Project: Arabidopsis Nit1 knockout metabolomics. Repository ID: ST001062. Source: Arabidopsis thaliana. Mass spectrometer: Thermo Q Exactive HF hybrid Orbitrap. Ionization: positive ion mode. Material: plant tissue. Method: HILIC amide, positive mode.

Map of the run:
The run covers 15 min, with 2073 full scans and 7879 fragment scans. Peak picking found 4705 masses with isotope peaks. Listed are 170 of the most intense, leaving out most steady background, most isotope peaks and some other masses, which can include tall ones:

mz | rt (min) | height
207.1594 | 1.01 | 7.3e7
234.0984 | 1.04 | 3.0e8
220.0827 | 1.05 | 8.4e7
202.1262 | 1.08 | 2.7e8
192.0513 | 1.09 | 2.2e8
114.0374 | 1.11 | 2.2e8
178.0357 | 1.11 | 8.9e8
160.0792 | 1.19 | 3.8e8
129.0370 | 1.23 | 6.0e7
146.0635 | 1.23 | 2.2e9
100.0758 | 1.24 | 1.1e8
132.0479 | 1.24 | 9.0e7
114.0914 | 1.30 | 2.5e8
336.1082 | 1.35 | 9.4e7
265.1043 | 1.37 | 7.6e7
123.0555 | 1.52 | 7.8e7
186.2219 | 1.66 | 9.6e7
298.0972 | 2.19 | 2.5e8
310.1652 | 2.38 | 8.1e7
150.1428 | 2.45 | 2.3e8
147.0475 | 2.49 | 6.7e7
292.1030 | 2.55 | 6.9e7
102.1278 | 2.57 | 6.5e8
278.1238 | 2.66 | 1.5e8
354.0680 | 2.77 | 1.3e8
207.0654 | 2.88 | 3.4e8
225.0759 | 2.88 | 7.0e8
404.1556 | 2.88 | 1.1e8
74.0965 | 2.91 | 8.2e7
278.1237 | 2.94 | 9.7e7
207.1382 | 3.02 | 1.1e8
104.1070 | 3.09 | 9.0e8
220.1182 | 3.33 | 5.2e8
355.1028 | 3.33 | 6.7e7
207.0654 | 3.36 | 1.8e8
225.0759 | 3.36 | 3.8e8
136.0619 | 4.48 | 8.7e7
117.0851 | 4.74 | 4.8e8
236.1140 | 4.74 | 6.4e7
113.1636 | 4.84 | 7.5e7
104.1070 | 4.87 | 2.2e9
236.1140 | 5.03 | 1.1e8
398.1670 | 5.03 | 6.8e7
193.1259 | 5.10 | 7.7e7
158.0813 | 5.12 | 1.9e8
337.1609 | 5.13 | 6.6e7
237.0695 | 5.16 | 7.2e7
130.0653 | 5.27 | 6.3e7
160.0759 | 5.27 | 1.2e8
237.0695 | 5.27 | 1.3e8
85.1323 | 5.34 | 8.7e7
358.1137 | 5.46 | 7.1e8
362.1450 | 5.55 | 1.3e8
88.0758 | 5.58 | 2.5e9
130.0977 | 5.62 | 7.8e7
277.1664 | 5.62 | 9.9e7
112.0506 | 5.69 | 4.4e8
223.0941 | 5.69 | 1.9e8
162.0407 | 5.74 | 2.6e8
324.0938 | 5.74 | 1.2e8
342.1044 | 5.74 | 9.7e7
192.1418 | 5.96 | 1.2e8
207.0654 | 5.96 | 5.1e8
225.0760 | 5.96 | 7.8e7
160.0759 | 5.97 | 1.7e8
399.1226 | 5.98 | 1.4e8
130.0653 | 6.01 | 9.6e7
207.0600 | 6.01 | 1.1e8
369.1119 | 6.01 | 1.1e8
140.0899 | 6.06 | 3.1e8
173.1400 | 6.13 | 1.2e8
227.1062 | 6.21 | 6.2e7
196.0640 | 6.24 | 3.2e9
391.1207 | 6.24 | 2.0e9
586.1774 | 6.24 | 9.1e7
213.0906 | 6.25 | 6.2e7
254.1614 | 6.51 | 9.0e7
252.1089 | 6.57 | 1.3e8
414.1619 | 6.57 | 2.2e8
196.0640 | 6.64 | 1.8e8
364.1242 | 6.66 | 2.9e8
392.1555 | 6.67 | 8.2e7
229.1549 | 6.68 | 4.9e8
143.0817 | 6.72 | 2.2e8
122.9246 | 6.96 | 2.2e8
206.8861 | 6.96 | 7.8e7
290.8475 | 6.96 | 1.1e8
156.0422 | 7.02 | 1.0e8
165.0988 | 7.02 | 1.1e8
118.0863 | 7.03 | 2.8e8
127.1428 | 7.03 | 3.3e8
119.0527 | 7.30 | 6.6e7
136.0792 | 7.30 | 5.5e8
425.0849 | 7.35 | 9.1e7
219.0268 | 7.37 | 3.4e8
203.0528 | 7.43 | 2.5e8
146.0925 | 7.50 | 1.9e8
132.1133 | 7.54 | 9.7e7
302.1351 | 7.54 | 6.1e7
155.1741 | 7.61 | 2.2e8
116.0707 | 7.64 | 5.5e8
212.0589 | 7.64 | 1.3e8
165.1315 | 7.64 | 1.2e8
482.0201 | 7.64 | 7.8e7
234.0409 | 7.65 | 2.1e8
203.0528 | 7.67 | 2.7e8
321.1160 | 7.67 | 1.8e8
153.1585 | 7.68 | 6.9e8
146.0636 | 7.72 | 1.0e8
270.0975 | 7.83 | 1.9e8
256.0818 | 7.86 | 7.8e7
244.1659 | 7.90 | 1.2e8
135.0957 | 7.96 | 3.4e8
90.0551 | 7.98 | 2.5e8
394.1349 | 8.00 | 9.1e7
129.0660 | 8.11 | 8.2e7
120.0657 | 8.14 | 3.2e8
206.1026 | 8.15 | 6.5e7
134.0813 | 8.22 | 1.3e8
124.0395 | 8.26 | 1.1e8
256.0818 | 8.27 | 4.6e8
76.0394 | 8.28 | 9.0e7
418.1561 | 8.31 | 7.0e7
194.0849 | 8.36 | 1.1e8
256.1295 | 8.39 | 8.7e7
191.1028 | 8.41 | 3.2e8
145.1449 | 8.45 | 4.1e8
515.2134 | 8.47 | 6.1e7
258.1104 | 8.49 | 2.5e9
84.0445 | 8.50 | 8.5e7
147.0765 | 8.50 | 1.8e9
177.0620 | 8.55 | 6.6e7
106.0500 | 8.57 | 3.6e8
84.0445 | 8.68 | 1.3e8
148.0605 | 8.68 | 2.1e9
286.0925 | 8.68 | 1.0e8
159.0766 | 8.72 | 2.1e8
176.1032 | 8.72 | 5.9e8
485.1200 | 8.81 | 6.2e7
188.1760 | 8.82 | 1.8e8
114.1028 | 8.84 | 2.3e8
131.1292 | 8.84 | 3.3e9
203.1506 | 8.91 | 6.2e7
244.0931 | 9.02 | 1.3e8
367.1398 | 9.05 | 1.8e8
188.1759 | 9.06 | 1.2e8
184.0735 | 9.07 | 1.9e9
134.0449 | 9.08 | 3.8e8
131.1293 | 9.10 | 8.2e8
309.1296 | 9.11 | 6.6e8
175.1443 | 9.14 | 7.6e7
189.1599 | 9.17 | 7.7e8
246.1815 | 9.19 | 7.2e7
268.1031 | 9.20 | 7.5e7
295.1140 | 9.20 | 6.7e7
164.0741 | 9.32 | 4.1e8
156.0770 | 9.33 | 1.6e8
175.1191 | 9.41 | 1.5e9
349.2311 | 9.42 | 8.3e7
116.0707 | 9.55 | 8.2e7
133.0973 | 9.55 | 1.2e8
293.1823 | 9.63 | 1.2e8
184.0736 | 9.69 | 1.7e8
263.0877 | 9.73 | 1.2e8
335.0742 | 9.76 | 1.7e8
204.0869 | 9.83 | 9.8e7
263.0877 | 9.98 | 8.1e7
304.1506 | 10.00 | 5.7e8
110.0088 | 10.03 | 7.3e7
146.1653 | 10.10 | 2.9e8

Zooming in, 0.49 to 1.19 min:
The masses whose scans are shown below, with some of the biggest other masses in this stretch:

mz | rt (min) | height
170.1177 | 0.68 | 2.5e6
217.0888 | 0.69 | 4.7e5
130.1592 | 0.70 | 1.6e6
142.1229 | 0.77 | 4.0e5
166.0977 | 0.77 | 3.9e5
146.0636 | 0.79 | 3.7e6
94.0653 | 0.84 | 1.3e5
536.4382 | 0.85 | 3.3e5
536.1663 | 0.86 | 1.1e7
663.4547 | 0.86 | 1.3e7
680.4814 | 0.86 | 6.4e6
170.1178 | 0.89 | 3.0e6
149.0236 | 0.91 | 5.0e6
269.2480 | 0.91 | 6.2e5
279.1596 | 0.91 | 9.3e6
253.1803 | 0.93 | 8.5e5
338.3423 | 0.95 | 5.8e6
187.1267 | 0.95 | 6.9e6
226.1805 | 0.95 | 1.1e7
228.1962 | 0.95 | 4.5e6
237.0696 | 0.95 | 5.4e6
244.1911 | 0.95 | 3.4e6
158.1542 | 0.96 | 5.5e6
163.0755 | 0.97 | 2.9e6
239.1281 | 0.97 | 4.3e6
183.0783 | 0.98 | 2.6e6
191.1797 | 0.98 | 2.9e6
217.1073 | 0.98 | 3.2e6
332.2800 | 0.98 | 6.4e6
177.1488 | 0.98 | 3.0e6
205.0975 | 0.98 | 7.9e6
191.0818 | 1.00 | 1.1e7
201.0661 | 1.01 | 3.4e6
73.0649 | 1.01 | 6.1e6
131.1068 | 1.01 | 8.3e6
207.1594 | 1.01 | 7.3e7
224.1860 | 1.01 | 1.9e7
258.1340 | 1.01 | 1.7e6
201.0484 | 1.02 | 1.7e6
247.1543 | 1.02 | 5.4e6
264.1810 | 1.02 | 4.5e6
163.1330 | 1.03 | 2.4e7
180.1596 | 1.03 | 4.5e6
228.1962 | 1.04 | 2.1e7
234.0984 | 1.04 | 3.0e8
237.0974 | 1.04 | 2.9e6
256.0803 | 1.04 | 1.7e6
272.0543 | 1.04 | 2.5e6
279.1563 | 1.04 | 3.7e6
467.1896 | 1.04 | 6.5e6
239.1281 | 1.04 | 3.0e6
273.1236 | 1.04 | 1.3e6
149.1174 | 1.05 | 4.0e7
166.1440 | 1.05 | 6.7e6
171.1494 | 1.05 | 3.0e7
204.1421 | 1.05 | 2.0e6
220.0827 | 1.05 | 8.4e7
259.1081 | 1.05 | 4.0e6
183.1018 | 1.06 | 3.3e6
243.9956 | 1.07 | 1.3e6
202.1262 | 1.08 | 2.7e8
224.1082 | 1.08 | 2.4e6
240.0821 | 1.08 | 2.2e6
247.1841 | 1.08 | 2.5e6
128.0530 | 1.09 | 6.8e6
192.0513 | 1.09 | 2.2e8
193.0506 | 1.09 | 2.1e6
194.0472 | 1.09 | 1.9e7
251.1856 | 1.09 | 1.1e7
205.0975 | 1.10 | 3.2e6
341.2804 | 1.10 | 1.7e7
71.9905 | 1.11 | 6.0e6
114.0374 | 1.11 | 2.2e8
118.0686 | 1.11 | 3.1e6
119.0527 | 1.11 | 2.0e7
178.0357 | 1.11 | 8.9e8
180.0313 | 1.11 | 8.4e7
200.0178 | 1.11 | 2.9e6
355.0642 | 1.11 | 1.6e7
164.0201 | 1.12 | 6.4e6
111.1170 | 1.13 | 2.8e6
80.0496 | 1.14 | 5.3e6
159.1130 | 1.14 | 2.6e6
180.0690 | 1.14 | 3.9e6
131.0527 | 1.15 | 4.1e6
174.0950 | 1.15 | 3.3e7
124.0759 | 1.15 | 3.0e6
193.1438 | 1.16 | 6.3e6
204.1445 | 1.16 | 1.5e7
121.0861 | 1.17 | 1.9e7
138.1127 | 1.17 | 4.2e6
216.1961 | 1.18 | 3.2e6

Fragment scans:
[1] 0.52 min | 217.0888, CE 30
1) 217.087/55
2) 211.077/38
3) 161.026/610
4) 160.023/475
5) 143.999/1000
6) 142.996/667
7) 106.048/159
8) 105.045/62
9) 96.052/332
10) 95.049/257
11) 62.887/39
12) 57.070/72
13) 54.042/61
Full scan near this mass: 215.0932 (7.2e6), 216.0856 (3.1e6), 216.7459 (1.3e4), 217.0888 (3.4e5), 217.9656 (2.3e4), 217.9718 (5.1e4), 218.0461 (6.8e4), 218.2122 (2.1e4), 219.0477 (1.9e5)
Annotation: Likely magnesium adduct ion: MgC4H16N3O4Na+. (p = 0.55)

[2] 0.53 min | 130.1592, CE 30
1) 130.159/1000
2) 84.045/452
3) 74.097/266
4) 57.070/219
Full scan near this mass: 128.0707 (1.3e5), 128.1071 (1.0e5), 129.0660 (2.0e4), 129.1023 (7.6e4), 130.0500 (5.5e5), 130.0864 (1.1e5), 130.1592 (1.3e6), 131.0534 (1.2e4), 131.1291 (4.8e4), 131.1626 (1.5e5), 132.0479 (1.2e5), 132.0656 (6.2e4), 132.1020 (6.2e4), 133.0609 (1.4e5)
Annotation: The ion is C8H20N+. (p = 1.00). Class: Organonitrogen compounds.
Peak formulas, by exact mass:
- 57.070 = C4H9+ loss of C4H11N
- 74.097 = C4H12N+ loss of C4H8
- 130.159 = precursor

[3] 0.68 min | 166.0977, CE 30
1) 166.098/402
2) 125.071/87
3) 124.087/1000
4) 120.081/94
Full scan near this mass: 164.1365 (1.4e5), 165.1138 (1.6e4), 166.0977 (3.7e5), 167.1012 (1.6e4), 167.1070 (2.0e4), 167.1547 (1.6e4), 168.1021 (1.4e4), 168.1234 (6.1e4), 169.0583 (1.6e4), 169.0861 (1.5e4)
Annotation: Likely formula C8H11N3O ([M+H]+, ion C8H12N3O+). (p = 0.85).
Peak formulas, by exact mass:
- 124.087 = C6H10N3+ loss of C2H2O
- 125.071 = C6H9N2O+ loss of C2H3N
- 166.098 = precursor

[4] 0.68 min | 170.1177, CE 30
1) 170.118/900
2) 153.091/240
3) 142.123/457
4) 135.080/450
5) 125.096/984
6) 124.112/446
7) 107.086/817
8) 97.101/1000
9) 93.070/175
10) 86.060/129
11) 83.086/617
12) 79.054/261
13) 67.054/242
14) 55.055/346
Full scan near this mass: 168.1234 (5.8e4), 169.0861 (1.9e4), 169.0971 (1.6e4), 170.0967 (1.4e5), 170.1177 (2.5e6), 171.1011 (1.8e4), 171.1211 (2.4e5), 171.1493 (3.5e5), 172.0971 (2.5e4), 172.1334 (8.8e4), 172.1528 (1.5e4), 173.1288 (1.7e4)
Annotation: The ion is C9H16NO2+. (p = 1.00).
Peak formulas, by exact mass:
- 55.055 = C4H7+ loss of C5H9NO2
- 67.054 = C5H7+ loss of C4H9NO2
- 79.054 = C6H7+ loss of C3H9NO2
- 83.086 = C6H11+ loss of C3H5NO2
- 86.060 = C4H8NO+ loss of C5H8O
- 93.070 = C7H9+ loss of C2H7NO2
- 97.101 = C7H13+ loss of C2H3NO2
- 107.086 = C8H11+ loss of CH5NO2
- 124.112 = C8H14N+ loss of CH2O2
- 125.096 = C8H13O+ loss of CH3NO
- 135.080 = C9H11O+ loss of H2O + NH3
- 142.123 = C8H16NO+ loss of CO
- 153.091 = C9H13O2+ loss of NH3
- 170.118 = precursor

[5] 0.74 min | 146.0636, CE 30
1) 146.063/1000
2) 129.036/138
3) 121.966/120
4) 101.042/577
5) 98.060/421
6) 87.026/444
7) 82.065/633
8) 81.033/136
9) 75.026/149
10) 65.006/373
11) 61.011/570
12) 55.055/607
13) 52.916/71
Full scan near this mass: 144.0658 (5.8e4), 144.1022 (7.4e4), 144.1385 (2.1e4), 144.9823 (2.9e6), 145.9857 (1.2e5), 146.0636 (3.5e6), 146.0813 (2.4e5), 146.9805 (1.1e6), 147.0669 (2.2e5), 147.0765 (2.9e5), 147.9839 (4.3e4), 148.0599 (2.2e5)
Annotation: The ion is C6H12NOS+. (p = 1.00). Class: Sulfoxides.
Peak formulas, by exact mass:
- 55.055 = C4H7+ loss of C2H5NOS
- 61.011 = C2H5S+ loss of C4H7NO
- 65.006 = CH5OS+ loss of C5H7N
- 75.026 = C3H7S+ loss of C3H5NO
- 81.033 = C5H5O+
- 82.065 = C5H8N+ loss of CH4OS
- 87.026 = C4H7S+ loss of C2H5NO
- 98.060 = C5H8NO+ loss of CH4S
- 101.042 = C5H9S+ loss of CH3NO
- 129.036 = C6H9OS+ loss of NH3
- 146.063 = precursor

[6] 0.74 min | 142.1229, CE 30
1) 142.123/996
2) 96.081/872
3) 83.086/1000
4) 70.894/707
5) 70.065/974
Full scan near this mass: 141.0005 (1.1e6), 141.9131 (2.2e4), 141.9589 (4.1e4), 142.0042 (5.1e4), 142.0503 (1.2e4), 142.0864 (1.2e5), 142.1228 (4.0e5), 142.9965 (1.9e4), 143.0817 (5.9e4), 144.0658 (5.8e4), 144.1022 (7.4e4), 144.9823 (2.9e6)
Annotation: The ion is C8H16NO+. (p = 0.99).
Peak formulas, by exact mass:
- 70.065 = C4H8N+ loss of C4H8O
- 83.086 = C6H11+ loss of C2H5NO
- 96.081 = C6H10N+ loss of C2H6O
- 142.123 = precursor

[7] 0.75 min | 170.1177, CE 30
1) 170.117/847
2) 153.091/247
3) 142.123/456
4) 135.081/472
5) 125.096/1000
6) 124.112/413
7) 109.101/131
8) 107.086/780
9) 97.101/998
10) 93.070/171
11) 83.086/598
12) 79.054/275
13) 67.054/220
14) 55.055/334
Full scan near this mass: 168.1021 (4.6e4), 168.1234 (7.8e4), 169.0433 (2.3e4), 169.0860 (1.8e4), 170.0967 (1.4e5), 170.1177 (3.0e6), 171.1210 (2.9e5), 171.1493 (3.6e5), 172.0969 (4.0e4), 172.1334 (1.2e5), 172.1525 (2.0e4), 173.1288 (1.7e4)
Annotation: The ion is C9H16NO2+. (p = 1.00).
Peak formulas, by exact mass:
- 55.055 = C4H7+ loss of C5H9NO2
- 67.054 = C5H7+ loss of C4H9NO2
- 79.054 = C6H7+ loss of C3H9NO2
- 83.086 = C6H11+ loss of C3H5NO2
- 93.070 = C7H9+ loss of C2H7NO2
- 97.101 = C7H13+ loss of C2H3NO2
- 107.086 = C8H11+ loss of CH5NO2
- 109.101 = C8H13+ loss of CH3NO2
- 124.112 = C8H14N+ loss of CH2O2
- 125.096 = C8H13O+ loss of CH3NO
- 135.081 = C9H11O+ loss of H2O + NH3
- 142.123 = C8H16NO+ loss of CO
- 153.091 = C9H13O2+ loss of NH3
- 170.117 = precursor

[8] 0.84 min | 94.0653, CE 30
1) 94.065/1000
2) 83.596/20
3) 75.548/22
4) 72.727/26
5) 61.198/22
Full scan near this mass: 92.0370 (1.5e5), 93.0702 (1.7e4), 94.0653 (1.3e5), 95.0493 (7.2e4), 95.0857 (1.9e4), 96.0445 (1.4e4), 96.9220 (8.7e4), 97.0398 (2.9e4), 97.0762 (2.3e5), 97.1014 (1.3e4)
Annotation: Best ion formula, uncertain: C6H8N+. Another ion of the same compound would help confirm this.

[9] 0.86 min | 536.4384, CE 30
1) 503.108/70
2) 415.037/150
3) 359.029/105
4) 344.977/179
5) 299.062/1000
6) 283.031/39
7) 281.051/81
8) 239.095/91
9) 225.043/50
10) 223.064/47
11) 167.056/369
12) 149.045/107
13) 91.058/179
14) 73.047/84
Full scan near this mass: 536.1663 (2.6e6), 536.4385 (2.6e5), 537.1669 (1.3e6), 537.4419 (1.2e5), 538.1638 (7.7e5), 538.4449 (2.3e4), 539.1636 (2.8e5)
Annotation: Likely siloxane background ion. (p = 0.95) The spectrum may be mixed.

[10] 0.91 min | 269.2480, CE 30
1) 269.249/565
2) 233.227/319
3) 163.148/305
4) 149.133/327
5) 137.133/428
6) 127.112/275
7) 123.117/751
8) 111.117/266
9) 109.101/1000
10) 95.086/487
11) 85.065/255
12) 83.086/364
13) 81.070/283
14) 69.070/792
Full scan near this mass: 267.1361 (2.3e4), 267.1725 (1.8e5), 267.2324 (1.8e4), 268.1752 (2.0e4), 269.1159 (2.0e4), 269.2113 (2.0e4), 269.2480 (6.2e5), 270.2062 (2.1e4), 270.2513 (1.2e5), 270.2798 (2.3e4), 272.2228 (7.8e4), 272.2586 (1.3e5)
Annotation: Likely formula C17H32O2 ([M+H]+, ion C17H33O2+). (p = 0.86).
Chance of each structure for C17H32O2 [M+H]+:
- CC(O)CC1C(C)(O)CCC2C(C)(C)CCCC21C 16%
- none of these 84%
Peak formulas, by exact mass:
- 69.070 = C5H9+
- 81.070 = C6H9+ loss of C11H24O2
- 83.086 = C6H11+ loss of C11H22O2
- 85.065 = C5H9O+ loss of C12H24O
- 95.086 = C7H11+ loss of C10H22O2
- 109.101 = C8H13+ loss of C9H20O2
- 111.117 = C8H15+ loss of C9H18O2
- 123.117 = C9H15+ loss of C8H18O2
- 127.112 = C8H15O+ loss of C9H18O
- 137.133 = C10H17+ loss of C7H16O2
- 233.227 = C17H29+ loss of 2 H2O
- 269.249 = precursor

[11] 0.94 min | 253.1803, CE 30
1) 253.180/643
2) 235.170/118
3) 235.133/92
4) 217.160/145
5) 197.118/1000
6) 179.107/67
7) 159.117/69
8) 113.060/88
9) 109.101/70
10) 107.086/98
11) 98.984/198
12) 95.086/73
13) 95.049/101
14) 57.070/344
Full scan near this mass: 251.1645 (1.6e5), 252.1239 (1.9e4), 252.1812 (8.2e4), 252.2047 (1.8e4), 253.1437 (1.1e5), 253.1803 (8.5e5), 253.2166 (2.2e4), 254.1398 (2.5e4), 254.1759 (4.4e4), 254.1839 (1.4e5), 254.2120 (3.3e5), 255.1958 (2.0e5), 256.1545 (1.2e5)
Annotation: The ion is C15H25O3+. (p = 0.99).
Peak formulas, by exact mass:
- 57.070 = C4H9+ loss of C11H16O3
- 95.049 = C6H7O+ loss of C9H18O2
- 95.086 = C7H11+ loss of C8H14O3
- 107.086 = C8H11+ loss of C7H14O3
- 109.101 = C8H13+ loss of C7H12O3
- 113.060 = C6H9O2+ loss of C9H16O
- 159.117 = C12H15+
- 179.107 = C11H15O2+ loss of C4H10O
- 197.118 = C11H17O3+ loss of C4H8
- 217.160 = C15H21O+ loss of 2 H2O
- 235.170 = C15H23O2+ loss of H2O
- 253.180 = precursor

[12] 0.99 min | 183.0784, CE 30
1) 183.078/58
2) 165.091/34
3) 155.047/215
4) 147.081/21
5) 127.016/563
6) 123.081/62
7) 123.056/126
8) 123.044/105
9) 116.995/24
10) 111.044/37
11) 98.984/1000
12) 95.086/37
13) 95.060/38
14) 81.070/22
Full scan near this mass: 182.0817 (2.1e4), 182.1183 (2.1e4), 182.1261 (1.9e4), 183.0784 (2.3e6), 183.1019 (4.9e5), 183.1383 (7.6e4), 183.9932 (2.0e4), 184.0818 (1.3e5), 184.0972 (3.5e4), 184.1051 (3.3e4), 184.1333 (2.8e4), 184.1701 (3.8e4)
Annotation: Triethyl phosphate, CCOP(=O)(OCC)OCC; C6H15O4P, [M+H]+. No standard was run. (p = 0.96). Class: Organic phosphoric acids and derivatives.
Chance of each structure for C6H15O4P [M+H]+:
- Triethyl phosphate, CCOP(=O)(OCC)OCC 96%
- none of these 4%
Peak formulas, by exact mass:
- 98.984 = H4O4P+ loss of C6H12
- 127.016 = C2H8O4P+ loss of C4H8
- 155.047 = C4H12O4P+ loss of C2H4
- 183.078 = precursor

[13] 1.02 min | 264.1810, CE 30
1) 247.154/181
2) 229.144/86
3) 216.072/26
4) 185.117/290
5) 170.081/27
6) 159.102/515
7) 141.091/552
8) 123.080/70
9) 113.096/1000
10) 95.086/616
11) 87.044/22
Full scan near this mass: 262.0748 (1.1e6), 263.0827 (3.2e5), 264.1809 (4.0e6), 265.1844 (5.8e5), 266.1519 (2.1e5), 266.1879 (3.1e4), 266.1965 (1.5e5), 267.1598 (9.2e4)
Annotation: Likely formula C12H22O5 ([M+NH4]+, ion C12H26NO5+). (p = 0.99).
Peak formulas, by exact mass:
- 95.086 = C7H11+
- 113.096 = C7H13O+ loss of C5H13NO4
- 123.080 = C8H11O+
- 141.091 = C8H13O2+
- 159.102 = C8H15O3+ loss of C4H11NO2
- 185.117 = C10H17O3+
- 229.144 = C12H21O4+ loss of H2O + NH3
- 247.154 = C12H23O5+ loss of NH3

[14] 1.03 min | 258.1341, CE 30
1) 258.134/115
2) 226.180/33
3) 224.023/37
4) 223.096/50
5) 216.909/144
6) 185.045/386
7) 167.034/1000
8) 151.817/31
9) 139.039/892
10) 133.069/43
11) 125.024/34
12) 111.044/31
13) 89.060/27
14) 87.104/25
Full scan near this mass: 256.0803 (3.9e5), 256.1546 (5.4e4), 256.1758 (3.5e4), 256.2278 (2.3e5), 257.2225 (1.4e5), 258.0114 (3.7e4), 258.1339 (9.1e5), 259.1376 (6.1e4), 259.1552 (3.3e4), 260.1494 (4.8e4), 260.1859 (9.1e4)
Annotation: Likely formula C12H16O5 ([M+NH4]+, ion C12H20NO5+). (p = 0.96).
Peak formulas, by exact mass:
- 139.039 = C7H7O3+ loss of C5H13NO2
- 185.045 = C8H9O5+ loss of C4H11N
- 223.096 = C12H15O4+ loss of H2O + NH3
- 258.134 = precursor

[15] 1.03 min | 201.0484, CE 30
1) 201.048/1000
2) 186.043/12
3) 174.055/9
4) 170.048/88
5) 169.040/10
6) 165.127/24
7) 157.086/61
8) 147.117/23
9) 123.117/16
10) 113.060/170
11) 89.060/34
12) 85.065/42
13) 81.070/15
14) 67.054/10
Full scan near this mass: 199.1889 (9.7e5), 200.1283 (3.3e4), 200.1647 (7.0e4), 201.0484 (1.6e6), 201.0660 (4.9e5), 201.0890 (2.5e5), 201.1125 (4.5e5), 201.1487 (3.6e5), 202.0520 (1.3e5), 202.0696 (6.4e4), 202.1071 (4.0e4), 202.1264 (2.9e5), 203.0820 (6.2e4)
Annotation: No formula scored well. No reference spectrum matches. The spectrum may be mixed.

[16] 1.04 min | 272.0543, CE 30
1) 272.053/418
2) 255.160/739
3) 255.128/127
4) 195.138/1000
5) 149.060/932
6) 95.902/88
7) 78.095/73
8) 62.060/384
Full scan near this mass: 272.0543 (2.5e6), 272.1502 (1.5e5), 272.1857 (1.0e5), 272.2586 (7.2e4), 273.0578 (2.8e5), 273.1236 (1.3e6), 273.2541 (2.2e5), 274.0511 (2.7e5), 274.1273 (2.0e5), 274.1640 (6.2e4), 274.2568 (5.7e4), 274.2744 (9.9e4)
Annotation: The ion is C10H19KNOS2+. Another ion of the same compound would help confirm this.

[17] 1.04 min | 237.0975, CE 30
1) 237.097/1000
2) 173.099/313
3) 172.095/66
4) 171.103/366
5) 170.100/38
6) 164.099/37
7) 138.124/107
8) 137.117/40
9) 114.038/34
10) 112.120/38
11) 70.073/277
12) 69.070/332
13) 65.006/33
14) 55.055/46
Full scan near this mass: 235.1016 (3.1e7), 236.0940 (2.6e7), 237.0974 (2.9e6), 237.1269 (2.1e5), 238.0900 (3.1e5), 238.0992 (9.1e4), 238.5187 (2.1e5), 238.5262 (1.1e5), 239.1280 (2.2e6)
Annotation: Fragments with one fitting formula: 69.070 C5H9+, 55.055 C4H7+. No formula scored well. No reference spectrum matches.

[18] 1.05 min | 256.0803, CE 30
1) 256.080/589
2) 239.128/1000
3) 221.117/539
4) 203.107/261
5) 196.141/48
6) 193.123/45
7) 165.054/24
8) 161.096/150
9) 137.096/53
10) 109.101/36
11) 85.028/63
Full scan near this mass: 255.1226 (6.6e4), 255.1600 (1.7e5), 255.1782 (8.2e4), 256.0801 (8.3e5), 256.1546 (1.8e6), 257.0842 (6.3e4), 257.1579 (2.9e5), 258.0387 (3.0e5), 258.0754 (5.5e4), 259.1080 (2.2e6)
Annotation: Appears at about the same time as scan 16, and together they fit one molecule, C10H19NOS2, as [M+K]+ there and [M+Na]+ here. The ion is then C10H19NNaOS2+.

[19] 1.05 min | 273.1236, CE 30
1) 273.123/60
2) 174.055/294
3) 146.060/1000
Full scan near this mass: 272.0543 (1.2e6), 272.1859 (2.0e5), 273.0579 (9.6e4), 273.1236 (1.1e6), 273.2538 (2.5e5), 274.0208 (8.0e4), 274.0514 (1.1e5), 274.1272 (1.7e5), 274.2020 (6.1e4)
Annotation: Likely formula C15H16N2O3 ([M+H]+, ion C15H17N2O3+). (p = 0.83).
Peak formulas, by exact mass:
- 146.060 = C9H8NO+ loss of C6H9NO2
- 174.055 = C10H8NO2+ loss of C5H9NO
- 273.123 = precursor

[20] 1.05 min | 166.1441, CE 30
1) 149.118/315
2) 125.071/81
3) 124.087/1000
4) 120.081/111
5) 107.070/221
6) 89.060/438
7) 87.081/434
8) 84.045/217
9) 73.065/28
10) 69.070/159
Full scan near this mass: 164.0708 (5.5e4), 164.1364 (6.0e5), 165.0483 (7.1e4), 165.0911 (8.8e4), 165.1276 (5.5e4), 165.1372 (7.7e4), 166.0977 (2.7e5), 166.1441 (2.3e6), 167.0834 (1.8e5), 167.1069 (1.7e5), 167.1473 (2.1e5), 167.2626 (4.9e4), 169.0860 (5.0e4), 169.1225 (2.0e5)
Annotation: The ion is C7H20NO3+. (p = 0.99). Class: Organooxygen compounds.
Peak formulas, by exact mass:
- 69.070 = C5H9+
- 87.081 = C5H11O+
- 89.060 = C4H9O2+
- 107.070 = C4H11O3+ loss of C3H9N
- 149.118 = C7H17O3+ loss of NH3

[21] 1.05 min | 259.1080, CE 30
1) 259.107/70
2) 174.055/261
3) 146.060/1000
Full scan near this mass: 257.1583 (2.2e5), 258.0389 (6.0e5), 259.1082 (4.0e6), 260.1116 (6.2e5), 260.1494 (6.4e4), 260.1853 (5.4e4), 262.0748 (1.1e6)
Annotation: Tentatively 4-(quinoline-2-carbonylamino)butanoic acid, O=C(O)CCCNC(=O)c1ccc2ccccc2n1 (C14H14N2O3, [M+H]+). (p = 0.51).
Chance of each structure for C14H14N2O3 [M+H]+:
- 4-(quinoline-2-carbonylamino)butanoic acid, O=C(O)CCCNC(=O)c1ccc2ccccc2n1 51%
- none of these 49%
Peak formulas, by exact mass:
- 146.060 = C9H8NO+ loss of C5H7NO2
- 174.055 = C10H8NO2+ loss of C4H7NO
- 259.107 = precursor

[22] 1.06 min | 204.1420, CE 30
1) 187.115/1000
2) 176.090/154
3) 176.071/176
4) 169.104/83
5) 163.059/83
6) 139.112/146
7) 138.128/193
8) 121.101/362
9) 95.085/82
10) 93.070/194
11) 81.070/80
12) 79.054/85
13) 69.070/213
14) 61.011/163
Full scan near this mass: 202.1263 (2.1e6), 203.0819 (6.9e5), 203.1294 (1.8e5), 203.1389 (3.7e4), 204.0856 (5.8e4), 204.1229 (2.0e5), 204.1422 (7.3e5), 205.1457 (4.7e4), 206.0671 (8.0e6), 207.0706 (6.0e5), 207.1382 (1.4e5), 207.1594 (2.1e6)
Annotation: Tentatively 9-methylsulfanylnonanamide, CSCCCCCCCCC(N)=O (C10H21NOS, [M+H]+). (p = 0.63).
Chance of each structure for C10H21NOS [M+H]+:
- 9-methylsulfanylnonanamide, CSCCCCCCCCC(N)=O 63%
- none of these 37%
Peak formulas, by exact mass:
- 61.011 = C2H5S+ loss of C8H17NO
- 69.070 = C5H9+ loss of C5H13NOS
- 79.054 = C6H7+
- 81.070 = C6H9+
- 93.070 = C7H9+
- 95.085 = C7H11+
- 121.101 = C9H13+
- 138.128 = C9H16N+
- 139.112 = C9H15O+
- 169.104 = C10H17S+ loss of H2O + NH3
- 187.115 = C10H19OS+ loss of NH3

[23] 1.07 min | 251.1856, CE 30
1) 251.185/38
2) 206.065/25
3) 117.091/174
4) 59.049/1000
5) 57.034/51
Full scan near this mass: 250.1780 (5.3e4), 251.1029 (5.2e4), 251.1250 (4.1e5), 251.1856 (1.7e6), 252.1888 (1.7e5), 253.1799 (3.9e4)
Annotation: Tentatively Tetrapropylene glycol, CC(O)COC(C)COC(C)COC(C)CO (C12H26O5, [M+H]+). (p = 0.53). Class: Organooxygen compounds.
Chance of each structure for C12H26O5 [M+H]+:
- Tetrapropylene glycol, CC(O)COC(C)COC(C)COC(C)CO 53%
- CC(O)COCC(C)OC(C)COCC(C)O 7%
- 1-[2-[2-(2-hydroxypropoxy)propoxy]propoxy]propan-2-ol, CC(O)COCC(C)OCC(C)OCC(C)O 6%
- 3-[3-[3-(3-hydroxypropoxy)propoxy]propoxy]propan-1-ol, OCCCOCCCOCCCOCCCO 4%
- none of these 30%
Peak formulas, by exact mass:
- 57.034 = C3H5O+
- 59.049 = C3H7O+ loss of C9H20O4
- 117.091 = C6H13O2+ loss of C6H14O3
- 251.185 = precursor

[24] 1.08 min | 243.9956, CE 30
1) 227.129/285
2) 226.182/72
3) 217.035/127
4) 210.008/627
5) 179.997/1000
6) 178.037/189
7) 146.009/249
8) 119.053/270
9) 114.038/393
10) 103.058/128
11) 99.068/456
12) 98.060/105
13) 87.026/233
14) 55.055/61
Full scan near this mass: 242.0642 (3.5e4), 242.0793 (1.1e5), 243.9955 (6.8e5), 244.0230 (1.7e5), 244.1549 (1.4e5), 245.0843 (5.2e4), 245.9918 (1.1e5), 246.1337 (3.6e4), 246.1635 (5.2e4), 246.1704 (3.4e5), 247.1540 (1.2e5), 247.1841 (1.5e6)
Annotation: Mass differences fit H2S to 210.008. No formula scored well. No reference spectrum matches.

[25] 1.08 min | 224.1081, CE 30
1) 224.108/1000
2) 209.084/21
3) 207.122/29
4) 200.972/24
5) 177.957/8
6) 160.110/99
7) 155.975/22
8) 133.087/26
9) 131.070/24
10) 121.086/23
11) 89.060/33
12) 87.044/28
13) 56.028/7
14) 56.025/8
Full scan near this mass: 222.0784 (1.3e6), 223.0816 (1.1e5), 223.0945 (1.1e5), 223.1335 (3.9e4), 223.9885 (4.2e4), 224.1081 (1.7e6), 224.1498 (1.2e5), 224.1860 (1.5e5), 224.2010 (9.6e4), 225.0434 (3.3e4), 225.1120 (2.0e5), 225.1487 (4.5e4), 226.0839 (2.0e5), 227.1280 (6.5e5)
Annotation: Tentatively 9-methanesulfinylnonanenitrile, C[S+]([O-])CCCCCCCCC#N (C10H19NOS, [M+Na]+). (p = 0.66).
Chance of each structure for C10H19NOS [M+Na]+:
- 9-methanesulfinylnonanenitrile, C[S+]([O-])CCCCCCCCC#N 66%
- none of these 34%
Peak formulas, by exact mass:
- 160.110 = C9H15NNa+ loss of CH4OS
- 224.108 = precursor

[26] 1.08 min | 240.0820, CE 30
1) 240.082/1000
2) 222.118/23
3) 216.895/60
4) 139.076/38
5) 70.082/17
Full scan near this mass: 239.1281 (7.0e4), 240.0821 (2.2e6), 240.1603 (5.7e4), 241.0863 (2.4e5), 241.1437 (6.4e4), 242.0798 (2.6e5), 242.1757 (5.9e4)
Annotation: Elutes with scan 25, and the two masses fit one molecule, C10H19NOS, as [M+Na]+ there and [M+K]+ here. The ion is then C10H19KNOS+.

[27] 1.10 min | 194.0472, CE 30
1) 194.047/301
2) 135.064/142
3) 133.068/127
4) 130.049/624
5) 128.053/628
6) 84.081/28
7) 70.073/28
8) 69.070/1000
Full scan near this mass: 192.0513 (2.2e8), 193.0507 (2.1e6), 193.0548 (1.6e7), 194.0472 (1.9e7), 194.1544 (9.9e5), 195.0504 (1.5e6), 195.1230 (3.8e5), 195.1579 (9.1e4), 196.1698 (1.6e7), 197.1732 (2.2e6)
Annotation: Best ion formula, uncertain: C7H13FNS2+. (p = 0.50).
Chance of each structure for C7H12FNS2 [M+H]+:
- FCSCCCCCN=C=S (in silico) 17%
- none of these 83%
Peak formulas, by exact mass:
- 69.070 = C5H9+ loss of C2H4FNS2
- 128.053 = C6H10NS+ loss of CH3FS
- 135.064 = C6H12FS+ loss of CHNS
- 194.047 = precursor

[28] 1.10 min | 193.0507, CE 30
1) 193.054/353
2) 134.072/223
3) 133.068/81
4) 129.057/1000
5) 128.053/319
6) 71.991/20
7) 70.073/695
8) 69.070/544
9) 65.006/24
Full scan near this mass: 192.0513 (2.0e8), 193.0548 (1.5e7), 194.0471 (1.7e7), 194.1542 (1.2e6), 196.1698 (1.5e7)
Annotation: No formula scored well. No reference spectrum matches. The spectrum may be mixed.

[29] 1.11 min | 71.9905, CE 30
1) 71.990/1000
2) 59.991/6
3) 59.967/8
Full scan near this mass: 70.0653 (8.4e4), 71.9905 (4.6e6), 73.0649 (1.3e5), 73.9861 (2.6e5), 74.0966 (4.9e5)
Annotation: The ion is C2H2NS+. Possibly formed in the source.

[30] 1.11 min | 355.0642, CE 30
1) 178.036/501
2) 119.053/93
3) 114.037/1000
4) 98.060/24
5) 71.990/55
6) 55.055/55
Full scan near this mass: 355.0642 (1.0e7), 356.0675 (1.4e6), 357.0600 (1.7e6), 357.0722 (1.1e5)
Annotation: The ion at 178.036 would be the monomer if this is a proton-bound dimer. Fragments with one fitting formula: 55.055 C4H7+. Tentative formulas, best first: C11H19N2O7S2+ 0.15. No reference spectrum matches.

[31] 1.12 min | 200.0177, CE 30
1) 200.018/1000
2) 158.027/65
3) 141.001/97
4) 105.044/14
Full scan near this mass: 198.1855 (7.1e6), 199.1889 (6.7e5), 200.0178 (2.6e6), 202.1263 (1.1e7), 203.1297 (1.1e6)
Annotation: The ion is C6H11NNaOS2+. Another ion of the same compound would help confirm this.

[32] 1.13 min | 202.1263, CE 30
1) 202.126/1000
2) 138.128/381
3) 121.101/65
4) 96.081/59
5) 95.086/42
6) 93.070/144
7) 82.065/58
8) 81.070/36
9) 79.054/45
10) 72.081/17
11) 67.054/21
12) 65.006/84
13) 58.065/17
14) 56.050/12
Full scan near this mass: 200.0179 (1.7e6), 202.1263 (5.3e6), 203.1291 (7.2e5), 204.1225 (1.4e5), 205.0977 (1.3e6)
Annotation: Comes out with scan 25, and the two masses fit one molecule, C10H19NOS, as [M+Na]+ there and [M+H]+ here. Neutral formula C10H19NOS ([M+H]+); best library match 9-methanesulfinylnonanenitrile, SMILES CS(=O)CCCCCCCCC#N. Class: Sulfoxides.
Peak formulas, by exact mass:
- 79.054 = C6H7+
- 81.070 = C6H9+ loss of C4H11NOS
- 82.065 = C5H8N+ loss of C5H12OS
- 93.070 = C7H9+
- 95.086 = C7H11+ loss of C3H9NOS
- 96.081 = C6H10N+ loss of C4H10OS
- 121.101 = C9H13+
- 138.128 = C9H16N+ loss of CH4OS
- 202.126 = precursor

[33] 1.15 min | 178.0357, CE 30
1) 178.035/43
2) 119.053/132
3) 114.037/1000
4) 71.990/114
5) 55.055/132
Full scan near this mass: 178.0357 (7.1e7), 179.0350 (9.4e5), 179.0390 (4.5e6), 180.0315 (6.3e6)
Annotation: Comes out with scan 31, and the two masses fit one molecule, C6H11NOS2, as [M+Na]+ there and [M+H]+ here. [M+H]+, C6H11NOS2, CS(=O)CCCCN=C=S, sulforaphane [level 2]. Compound class: Organosulfur compounds / Sulfoxides.
Peak formulas, by exact mass:
- 55.055 = C4H7+ loss of C2H5NOS2
- 71.990 = C2H2NS+ loss of C4H10OS
- 114.037 = C5H8NS+ loss of CH4OS
- 119.053 = C5H11OS+ loss of CHNS
- 178.035 = precursor

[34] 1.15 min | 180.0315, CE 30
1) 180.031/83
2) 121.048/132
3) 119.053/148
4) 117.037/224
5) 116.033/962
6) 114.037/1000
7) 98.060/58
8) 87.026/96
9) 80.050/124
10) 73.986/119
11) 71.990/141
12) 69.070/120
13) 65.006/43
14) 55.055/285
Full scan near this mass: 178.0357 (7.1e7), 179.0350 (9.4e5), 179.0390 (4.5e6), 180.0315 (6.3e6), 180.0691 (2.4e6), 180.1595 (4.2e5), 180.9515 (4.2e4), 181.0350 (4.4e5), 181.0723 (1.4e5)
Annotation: Fragments with one fitting formula: 98.060 C5H8NO+, 55.055 C4H7+. No formula scored well. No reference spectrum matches.

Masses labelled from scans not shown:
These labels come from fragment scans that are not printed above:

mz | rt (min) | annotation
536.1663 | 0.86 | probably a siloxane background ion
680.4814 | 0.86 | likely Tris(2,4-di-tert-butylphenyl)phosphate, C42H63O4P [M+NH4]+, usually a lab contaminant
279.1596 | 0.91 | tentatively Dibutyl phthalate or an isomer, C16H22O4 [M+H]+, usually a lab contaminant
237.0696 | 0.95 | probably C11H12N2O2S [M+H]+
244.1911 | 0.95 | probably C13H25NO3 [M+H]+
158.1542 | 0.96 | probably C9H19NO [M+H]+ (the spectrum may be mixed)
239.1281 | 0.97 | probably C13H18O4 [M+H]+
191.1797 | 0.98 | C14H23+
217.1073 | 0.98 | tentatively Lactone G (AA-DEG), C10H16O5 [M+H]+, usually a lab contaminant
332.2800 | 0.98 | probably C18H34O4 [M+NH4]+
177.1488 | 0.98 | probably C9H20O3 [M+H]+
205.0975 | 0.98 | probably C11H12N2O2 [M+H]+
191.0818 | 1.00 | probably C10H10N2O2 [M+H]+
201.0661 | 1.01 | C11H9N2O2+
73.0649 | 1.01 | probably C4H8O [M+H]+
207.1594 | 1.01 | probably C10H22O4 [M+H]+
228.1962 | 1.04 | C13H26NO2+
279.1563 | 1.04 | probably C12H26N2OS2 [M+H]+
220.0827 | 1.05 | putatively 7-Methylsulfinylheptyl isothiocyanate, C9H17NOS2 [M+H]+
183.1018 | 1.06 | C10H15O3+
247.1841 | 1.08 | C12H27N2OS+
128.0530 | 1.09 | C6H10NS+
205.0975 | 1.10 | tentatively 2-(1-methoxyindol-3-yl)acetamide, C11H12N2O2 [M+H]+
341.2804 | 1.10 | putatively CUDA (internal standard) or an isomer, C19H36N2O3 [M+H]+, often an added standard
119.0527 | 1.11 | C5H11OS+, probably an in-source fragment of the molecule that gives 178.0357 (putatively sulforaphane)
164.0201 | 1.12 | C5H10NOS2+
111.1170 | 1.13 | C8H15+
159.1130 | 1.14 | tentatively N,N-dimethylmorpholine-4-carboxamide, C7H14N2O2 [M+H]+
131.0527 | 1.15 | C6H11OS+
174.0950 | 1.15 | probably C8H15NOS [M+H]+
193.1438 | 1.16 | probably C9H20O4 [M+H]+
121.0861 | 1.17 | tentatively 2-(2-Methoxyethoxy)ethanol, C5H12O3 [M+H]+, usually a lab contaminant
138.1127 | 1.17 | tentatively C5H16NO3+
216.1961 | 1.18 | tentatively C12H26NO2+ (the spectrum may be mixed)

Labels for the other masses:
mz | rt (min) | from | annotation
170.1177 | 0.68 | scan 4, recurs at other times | C9H16NO2+ (perhaps background, or a peak's tail)
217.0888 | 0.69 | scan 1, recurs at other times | probably a magnesium adduct ion (perhaps background, or a peak's tail)
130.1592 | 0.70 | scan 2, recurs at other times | C8H20N+ (perhaps background, or a peak's tail)
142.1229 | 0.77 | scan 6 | C8H16NO+
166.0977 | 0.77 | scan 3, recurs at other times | probably C8H11N3O [M+H]+ (perhaps background, or a peak's tail)
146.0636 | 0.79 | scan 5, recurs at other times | C6H12NOS+ (perhaps background, or a peak's tail)
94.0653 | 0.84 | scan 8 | tentatively C6H8N+
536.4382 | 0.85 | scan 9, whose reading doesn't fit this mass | unknown
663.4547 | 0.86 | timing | probably [M+H]+ of the molecule that gives 680.4814 (likely Tris(2,4-di-tert-butylphenyl)phosphate), usually a lab contaminant
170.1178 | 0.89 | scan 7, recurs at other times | C9H16NO2+ (perhaps background, or a peak's tail)
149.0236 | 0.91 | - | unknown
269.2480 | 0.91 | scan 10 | probably C17H32O2 [M+H]+
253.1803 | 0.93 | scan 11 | C15H25O3+
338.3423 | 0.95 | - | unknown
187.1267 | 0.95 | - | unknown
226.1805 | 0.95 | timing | probably [M+H-H2O]+ of the molecule that gives 244.1911 (C13H25NO3)
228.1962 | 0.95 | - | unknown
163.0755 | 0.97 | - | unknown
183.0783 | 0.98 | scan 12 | Triethyl phosphate, C6H15O4P [M+H]+, usually a lab contaminant
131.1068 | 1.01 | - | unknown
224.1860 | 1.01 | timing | probably [M+NH4]+ of the molecule that gives 207.1594 (C10H22O4)
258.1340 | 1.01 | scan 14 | probably C12H16O5 [M+NH4]+
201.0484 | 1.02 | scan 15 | unknown
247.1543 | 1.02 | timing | probably [M+H]+ of the molecule that gives 264.1810 (C12H22O5)
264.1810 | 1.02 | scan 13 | probably C12H22O5 [M+NH4]+
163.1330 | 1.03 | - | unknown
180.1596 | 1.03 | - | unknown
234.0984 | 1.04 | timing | probably [M+H]+ of the molecule that gives 272.0543 (C10H19NOS2)
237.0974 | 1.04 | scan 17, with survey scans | probably an isotope peak of 234.0984
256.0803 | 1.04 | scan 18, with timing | probably [M+Na]+ of the molecule that gives 272.0543 (C10H19NOS2)
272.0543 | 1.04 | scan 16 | probably C10H19KNOS2+, which with 234.0984 and 256.0803 fits [M+K]+ of C10H19NOS2
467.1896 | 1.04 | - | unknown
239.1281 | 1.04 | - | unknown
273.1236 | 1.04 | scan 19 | probably C15H16N2O3 [M+H]+
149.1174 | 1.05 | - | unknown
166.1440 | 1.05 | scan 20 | C7H20NO3+
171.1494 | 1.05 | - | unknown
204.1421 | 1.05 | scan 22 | tentatively 9-methylsulfanylnonanamide, C10H21NOS [M+H]+
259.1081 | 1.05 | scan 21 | tentatively 4-(quinoline-2-carbonylamino)butanoic acid, C14H14N2O3 [M+H]+
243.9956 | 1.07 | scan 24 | unknown
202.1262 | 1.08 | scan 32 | putatively 9-methanesulfinylnonanenitrile, C10H19NOS [M+H]+
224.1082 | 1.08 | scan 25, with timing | probably [M+Na]+ of the molecule that gives 202.1262 (putatively 9-methanesulfinylnonanenitrile)
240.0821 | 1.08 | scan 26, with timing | probably [M+K]+ of the molecule that gives 202.1262 (putatively 9-methanesulfinylnonanenitrile)
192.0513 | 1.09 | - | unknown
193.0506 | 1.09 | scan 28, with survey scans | probably an isotope peak of 192.0513
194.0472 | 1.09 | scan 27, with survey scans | probably an isotope peak of 192.0513, and not the ion that its scan alone suggests
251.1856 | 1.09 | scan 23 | tentatively Tetrapropylene glycol, C12H26O5 [M+H]+, usually a lab contaminant
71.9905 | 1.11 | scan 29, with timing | C2H2NS+, probably an in-source fragment of the molecule that gives 178.0357 (putatively sulforaphane)
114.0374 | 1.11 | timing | probably an in-source fragment of the molecule that gives 178.0357 (putatively sulforaphane)
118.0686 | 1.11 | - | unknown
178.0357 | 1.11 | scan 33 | putatively sulforaphane, C6H11NOS2 [M+H]+
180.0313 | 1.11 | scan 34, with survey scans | probably an isotope peak of 178.0357
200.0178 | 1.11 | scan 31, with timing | probably [M+Na]+ of the molecule that gives 178.0357 (putatively sulforaphane)
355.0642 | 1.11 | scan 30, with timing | probably [2M+H]+ of the molecule that gives 178.0357 (putatively sulforaphane)
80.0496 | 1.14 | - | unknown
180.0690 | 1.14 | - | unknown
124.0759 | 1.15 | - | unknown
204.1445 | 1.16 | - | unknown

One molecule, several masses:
- At 0.86 min, 2 masses probably come from one molecule, likely Tris(2,4-di-tert-butylphenyl)phosphate (C42H63O4P), usually a lab contaminant: 680.4814 [M+NH4]+ and 663.4547 [M+H]+.
- At 0.95 min, 2 masses probably come from one molecule, C13H25NO3: 244.1911 [M+H]+ and 226.1805 [M+H-H2O]+.
- At 1.01 min, 2 masses probably come from one molecule, C10H22O4: 207.1594 [M+H]+ and 224.1860 [M+NH4]+.
- At 1.02 min, 2 masses probably come from one molecule, C12H22O5: 264.1810 [M+NH4]+ and 247.1543 [M+H]+.
- At 1.04 min, 3 masses probably come from one molecule, C10H19NOS2: 272.0543 [M+K]+, 234.0984 [M+H]+ and 256.0803 [M+Na]+.
- At 1.08 min, 3 masses probably come from one molecule, putatively 9-methanesulfinylnonanenitrile (C10H19NOS): 202.1262 [M+H]+, 224.1082 [M+Na]+ and 240.0821 [M+K]+.
- At 1.11 min, 6 masses probably come from one molecule, putatively sulforaphane (C6H11NOS2): 178.0357 [M+H]+, 200.0178 [M+Na]+, 355.0642 [2M+H]+, 71.9905 fragment, 114.0374 fragment and 119.0527 fragment.